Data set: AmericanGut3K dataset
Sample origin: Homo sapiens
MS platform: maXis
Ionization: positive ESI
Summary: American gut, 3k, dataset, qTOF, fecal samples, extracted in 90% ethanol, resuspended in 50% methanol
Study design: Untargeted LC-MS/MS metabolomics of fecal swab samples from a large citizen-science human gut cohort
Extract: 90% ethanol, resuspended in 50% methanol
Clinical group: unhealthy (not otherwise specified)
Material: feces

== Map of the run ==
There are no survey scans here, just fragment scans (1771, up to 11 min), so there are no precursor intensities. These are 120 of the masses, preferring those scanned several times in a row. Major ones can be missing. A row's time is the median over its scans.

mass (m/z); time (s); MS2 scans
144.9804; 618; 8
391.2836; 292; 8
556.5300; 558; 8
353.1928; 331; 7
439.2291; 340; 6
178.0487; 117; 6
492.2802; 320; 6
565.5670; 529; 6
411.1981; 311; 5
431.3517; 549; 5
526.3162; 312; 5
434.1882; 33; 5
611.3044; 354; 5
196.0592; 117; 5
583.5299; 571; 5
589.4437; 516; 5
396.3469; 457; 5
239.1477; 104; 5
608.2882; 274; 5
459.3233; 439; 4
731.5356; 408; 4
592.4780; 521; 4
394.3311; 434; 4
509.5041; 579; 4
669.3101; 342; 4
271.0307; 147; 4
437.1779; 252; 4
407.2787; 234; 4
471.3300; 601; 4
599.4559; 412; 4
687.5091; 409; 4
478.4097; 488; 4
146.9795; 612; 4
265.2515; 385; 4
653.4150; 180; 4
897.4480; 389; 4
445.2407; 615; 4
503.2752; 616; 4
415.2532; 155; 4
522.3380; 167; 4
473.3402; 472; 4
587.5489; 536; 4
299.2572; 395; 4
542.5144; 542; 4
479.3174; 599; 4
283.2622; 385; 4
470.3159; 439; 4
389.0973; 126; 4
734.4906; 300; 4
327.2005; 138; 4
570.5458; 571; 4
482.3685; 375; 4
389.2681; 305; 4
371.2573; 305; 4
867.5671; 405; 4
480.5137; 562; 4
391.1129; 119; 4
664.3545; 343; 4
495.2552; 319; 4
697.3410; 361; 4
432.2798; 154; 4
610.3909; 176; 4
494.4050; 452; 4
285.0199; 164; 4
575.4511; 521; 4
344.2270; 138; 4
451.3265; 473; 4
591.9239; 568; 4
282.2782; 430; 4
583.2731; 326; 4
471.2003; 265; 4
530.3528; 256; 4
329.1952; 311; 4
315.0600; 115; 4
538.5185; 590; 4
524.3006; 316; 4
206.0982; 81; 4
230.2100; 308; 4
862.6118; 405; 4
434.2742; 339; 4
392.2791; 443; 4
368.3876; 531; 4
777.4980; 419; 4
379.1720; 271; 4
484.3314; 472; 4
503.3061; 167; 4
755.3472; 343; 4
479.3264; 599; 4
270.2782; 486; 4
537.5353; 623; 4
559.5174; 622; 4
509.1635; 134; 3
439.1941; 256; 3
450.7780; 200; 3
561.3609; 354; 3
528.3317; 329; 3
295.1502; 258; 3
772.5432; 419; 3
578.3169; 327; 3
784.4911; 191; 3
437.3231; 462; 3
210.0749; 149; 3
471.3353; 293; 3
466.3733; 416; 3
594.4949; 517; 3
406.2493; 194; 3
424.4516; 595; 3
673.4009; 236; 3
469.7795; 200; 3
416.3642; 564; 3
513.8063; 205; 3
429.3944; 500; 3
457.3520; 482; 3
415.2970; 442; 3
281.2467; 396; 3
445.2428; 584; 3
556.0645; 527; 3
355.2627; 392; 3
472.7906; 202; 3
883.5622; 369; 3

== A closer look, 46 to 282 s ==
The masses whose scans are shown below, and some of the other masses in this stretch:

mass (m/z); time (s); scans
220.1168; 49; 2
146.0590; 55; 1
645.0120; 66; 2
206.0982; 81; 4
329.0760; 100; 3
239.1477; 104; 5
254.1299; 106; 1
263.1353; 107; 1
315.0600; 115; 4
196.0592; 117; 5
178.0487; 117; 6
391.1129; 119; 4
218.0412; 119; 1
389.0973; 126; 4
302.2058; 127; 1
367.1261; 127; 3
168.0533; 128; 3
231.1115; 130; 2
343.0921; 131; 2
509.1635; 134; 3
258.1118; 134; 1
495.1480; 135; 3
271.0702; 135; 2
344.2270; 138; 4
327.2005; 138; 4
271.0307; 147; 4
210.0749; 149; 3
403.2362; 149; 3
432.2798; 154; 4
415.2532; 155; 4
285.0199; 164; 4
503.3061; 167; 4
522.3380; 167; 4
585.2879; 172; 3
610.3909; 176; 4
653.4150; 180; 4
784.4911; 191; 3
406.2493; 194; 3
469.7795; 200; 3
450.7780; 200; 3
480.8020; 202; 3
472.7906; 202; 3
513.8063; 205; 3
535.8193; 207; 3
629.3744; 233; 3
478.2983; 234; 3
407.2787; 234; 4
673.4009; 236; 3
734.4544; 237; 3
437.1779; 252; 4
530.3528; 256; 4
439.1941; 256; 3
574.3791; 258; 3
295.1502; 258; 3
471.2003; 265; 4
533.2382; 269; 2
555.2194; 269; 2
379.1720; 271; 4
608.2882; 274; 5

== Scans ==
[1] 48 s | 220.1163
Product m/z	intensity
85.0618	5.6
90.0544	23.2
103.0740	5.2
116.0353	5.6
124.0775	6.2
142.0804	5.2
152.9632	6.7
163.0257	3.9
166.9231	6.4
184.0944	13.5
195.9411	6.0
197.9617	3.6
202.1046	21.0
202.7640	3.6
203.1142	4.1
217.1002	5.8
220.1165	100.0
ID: The ion is C9H18NO5+. This scan alone may not settle the call.

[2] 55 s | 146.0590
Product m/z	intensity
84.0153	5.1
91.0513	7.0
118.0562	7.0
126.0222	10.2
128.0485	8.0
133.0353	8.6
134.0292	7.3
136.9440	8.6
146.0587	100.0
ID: The ion is C9H8NO+. This scan alone may not settle the call.

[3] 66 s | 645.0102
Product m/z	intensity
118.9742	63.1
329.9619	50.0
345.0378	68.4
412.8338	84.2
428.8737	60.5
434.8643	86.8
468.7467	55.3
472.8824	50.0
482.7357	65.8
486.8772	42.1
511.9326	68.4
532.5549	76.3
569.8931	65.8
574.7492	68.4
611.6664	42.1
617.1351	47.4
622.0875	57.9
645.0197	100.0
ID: Reads as inorganic or metal-containing ion.

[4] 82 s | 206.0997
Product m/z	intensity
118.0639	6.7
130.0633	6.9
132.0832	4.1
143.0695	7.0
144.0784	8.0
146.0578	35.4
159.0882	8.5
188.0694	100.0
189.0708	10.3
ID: Fragments with one fitting formula: 143.0695 C7H11O3+, 118.0639 C8H8N+.

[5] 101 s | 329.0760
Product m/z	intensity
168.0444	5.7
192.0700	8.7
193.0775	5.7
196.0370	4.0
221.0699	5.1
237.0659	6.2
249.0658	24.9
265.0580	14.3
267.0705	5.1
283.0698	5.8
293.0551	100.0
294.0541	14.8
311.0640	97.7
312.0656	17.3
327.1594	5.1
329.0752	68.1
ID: C16H13N2O6+; most likely C16H12N2O6 as [M+H]+. No structure assigned. This scan alone may not settle the call.
Assigned peaks:
329.0752: C16H13N2O6+ precursor
311.0640: C16H11N2O5+ loss of H2O
293.0551: C16H9N2O4+ loss of 2 H2O
283.0698: C15H11N2O4+ loss of CH2O2
265.0580: C15H9N2O3+ loss of CH2O2 + H2O
221.0699: C14H9N2O+

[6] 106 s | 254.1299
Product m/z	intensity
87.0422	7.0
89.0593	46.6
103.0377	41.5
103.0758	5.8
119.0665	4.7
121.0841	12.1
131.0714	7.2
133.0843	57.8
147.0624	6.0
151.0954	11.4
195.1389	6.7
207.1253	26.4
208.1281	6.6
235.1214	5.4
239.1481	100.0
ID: No annotation.

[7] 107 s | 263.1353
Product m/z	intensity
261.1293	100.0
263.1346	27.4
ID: Tentative composition C12H20N2NaO3+. Another ion of the same compound would help confirm this.

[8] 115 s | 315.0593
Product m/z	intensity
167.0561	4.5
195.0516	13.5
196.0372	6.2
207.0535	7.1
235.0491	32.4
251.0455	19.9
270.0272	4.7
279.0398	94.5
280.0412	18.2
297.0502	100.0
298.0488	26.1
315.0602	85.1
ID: Tentative composition C15H11N2O6+. This scan alone may not settle the call.

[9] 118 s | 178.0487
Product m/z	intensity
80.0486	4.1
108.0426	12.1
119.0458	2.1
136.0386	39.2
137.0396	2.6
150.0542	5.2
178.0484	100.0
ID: The ion is C9H8NO3+. This scan alone may not settle the call.
Ranked candidates for C9H9NO4 [M+H-H2O]+:
N-Acetyl Mesalazine, CC(=O)Nc1ccc(O)c(C(=O)O)c1 0.23
not listed 0.77
Assigned peaks:
178.0484: C9H8NO3+ precursor
150.0542: C8H8NO2+ loss of CO
136.0386: C7H6NO2+ loss of C2H2O
80.0486: C5H6N+ loss of C4H2O3

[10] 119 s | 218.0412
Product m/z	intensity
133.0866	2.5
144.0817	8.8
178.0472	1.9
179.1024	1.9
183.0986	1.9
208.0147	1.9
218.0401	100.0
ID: The ion is C9H9NNaO4+. Another ion of the same compound would help confirm this.

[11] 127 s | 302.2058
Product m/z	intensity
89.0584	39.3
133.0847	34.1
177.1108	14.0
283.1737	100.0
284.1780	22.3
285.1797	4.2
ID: Probably not a sample metabolite as such: magnesium adduct ion, MgC16H31O2Na+.

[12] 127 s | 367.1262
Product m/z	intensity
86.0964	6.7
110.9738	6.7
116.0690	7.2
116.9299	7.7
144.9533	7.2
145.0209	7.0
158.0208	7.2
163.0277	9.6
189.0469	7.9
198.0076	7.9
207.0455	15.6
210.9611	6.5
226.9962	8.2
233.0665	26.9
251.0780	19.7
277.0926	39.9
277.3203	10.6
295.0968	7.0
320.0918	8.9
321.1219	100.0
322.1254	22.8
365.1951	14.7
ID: Tentative composition C20H19N2O5+. This scan alone may not settle the call.
Assigned peaks:
321.1219: C19H17N2O3+ loss of CH2O2
277.0926: C14H15NO5+•
251.0780: C12H13NO5+•
233.0665: C12H11NO4+•
116.0690: C5H10NO2+

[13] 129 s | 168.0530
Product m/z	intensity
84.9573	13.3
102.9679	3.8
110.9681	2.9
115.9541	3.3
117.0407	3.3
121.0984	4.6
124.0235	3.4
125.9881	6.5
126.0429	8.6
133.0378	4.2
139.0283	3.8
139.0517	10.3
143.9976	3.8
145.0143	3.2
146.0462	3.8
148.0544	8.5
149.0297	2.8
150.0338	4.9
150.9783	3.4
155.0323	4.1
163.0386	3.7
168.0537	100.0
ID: Neutral losses: C2H2O to 126.0429.

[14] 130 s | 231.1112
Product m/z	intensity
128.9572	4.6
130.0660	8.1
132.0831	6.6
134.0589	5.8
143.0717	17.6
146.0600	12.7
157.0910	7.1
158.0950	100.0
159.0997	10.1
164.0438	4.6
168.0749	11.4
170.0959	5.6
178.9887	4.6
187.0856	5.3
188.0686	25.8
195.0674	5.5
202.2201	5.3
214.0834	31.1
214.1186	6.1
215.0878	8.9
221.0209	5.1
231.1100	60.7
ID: Likely Tetrahydroharman-3-carboxylic acid, CC1NC(C(=O)O)Cc2c1[nH]c1ccccc21 (C13H14N2O2, [M+H]+). Class: Harmala alkaloids. This scan alone may not settle the call.
Ranked candidates for C13H14N2O2 [M+H]+:
Tetrahydroharman-3-carboxylic acid, CC1NC(C(=O)O)Cc2c1[nH]c1ccccc21 0.76
not listed 0.24
Assigned peaks:
231.1100: C13H15N2O2+ precursor
188.0686: C11H10NO2+ loss of C2H5N
187.0856: C11H11N2O+ loss of C2H4O
170.0959: C12H12N+ loss of CH3NO2
158.0950: C11H12N+ loss of C2H3NO2
146.0600: C9H8NO+ loss of C4H7NO
143.0717: C10H9N+•
134.0589: C8H8NO+ loss of C5H7NO

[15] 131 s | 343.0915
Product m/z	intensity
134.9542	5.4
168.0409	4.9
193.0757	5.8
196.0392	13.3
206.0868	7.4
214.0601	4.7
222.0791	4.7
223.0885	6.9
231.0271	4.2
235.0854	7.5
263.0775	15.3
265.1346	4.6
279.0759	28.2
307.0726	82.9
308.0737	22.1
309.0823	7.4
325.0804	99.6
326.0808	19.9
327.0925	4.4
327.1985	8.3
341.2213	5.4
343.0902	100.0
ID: Neutral losses: H2O to 325.0804, CH2O2 + H2O to 279.0759.

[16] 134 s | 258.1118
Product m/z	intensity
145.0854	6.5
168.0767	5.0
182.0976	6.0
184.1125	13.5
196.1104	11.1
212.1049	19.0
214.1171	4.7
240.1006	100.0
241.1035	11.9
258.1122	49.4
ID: C15H16NO3+; most likely C15H15NO3 as [M+H]+. No structure assigned. This scan alone may not settle the call.
Assigned peaks:
258.1122: C15H16NO3+ precursor
240.1006: C15H14NO2+ loss of H2O
212.1049: C14H14NO+ loss of CH2O2
196.1104: C14H14N+ loss of CH2O3

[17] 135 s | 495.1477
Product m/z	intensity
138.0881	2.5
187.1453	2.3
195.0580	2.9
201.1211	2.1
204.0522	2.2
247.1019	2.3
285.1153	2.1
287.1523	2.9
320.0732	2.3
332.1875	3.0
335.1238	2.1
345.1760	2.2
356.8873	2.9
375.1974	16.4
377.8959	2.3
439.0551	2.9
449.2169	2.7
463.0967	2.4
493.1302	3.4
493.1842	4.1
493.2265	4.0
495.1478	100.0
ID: Tentative composition C19H28KN4O9+. Another ion of the same compound would help confirm this.

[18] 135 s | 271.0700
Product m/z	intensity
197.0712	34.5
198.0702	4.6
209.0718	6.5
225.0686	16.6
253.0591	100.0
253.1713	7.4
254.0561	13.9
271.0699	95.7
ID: Tentative composition C14H11N2O4+. This scan alone may not settle the call.
Assigned peaks:
271.0699: C14H11N2O4+ precursor
253.0591: C14H9N2O3+ loss of H2O

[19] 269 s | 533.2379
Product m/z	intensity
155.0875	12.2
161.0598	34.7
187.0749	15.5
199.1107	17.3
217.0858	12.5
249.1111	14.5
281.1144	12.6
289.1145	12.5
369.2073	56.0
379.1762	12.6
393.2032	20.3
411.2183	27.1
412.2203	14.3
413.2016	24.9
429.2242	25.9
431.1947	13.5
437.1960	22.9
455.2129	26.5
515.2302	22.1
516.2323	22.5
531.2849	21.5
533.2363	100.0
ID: Tentative composition C28H37O10+. This scan alone may not settle the call.

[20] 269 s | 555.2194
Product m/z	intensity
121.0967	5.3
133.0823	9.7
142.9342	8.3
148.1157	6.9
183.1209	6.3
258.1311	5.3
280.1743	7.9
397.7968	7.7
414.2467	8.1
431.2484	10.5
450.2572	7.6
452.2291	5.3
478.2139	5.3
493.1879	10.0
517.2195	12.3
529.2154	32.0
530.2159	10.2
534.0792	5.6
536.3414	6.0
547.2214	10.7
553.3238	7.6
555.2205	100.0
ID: Fragments with one fitting formula: 121.0967 C4H13N2O2+.

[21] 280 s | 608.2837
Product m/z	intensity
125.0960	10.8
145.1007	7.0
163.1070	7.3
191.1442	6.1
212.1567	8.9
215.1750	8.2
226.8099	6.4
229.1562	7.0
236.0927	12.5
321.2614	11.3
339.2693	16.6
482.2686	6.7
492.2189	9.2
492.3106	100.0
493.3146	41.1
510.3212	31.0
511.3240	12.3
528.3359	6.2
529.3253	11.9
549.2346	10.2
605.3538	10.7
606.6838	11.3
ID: Tentative composition C29H47NNaO9S+.
Assigned peaks:
549.2346: C26H40NNaO8S+•
339.2693: C21H39OS+
321.2614: C17H37O5+
236.0927: C9H18NO4S+
229.1562: C16H21O+
191.1442: C10H23OS+
145.1007: C11H13+
125.0960: C8H13O+

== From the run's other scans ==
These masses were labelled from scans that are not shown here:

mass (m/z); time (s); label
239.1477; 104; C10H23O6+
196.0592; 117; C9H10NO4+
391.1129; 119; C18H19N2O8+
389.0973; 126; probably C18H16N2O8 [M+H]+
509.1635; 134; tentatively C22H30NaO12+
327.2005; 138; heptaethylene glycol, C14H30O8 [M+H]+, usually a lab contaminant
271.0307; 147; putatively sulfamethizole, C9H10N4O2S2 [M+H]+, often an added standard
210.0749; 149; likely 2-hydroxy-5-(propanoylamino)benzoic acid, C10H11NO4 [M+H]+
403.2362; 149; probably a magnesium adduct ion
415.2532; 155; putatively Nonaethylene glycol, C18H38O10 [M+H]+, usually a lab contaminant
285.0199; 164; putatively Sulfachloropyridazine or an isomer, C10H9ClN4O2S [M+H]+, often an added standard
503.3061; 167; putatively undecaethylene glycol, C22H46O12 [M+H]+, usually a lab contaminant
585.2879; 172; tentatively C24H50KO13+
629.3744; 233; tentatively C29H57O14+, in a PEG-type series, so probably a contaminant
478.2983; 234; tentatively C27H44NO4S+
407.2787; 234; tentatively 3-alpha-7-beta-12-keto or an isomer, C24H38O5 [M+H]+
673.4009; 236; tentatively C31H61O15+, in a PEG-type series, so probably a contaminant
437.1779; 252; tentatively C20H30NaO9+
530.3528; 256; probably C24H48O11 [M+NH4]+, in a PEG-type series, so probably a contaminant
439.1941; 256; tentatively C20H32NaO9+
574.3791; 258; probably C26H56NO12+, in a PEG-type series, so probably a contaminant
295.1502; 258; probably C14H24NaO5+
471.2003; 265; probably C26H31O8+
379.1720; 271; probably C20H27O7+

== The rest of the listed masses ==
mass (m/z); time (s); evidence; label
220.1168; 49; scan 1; probably C9H18NO5+
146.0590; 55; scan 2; probably C9H8NO+
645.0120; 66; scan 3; probably an inorganic or metal-containing ion
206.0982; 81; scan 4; unknown
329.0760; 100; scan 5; probably C16H12N2O6 [M+H]+
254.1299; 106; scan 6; unknown
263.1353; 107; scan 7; tentatively C12H20N2NaO3+
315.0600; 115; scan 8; tentatively C15H11N2O6+
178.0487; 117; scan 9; probably C9H8NO3+
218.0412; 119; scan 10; probably C9H9NNaO4+
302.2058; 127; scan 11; probably a magnesium adduct ion
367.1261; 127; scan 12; tentatively C20H19N2O5+
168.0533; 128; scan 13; unknown
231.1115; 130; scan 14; likely Tetrahydroharman-3-carboxylic acid, C13H14N2O2 [M+H]+
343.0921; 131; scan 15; unknown
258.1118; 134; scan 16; probably C15H15NO3 [M+H]+
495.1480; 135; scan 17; tentatively C19H28KN4O9+
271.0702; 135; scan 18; tentatively C14H11N2O4+
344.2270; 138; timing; probably [M+NH4]+ of the molecule that gives 327.2005 (heptaethylene glycol), usually a lab contaminant
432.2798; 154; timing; probably [M+NH4]+ of the molecule that gives 415.2532 (putatively Nonaethylene glycol), usually a lab contaminant
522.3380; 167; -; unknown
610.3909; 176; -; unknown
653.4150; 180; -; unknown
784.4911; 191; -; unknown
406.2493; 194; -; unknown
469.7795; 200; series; probably an ethoxylated polymer, one of a series with steps of C2H4O
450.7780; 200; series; probably an ethoxylated polymer, one of a series with steps of C2H4O
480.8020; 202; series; probably an ethoxylated polymer, one of a series with steps of C2H4O
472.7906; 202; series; probably an ethoxylated polymer, one of a series with steps of C2H4O
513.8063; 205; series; probably an ethoxylated polymer, one of a series with steps of C2H4O
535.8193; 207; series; probably an ethoxylated polymer, one of a series with steps of C2H4O
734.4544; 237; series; probably an ethoxylated polymer, one of a series with steps of C2H4O
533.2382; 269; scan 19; tentatively C28H37O10+
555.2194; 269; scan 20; unknown
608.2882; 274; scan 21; tentatively C29H47NNaO9S+

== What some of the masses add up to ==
- At 138 s, 2 masses probably come from one molecule, heptaethylene glycol (C14H30O8), usually a lab contaminant: 327.2005 [M+H]+ and 344.2270 [M+NH4]+.
- At 155 s, 2 masses probably come from one molecule, putatively Nonaethylene glycol (C18H38O10), usually a lab contaminant: 415.2532 [M+H]+ and 432.2798 [M+NH4]+.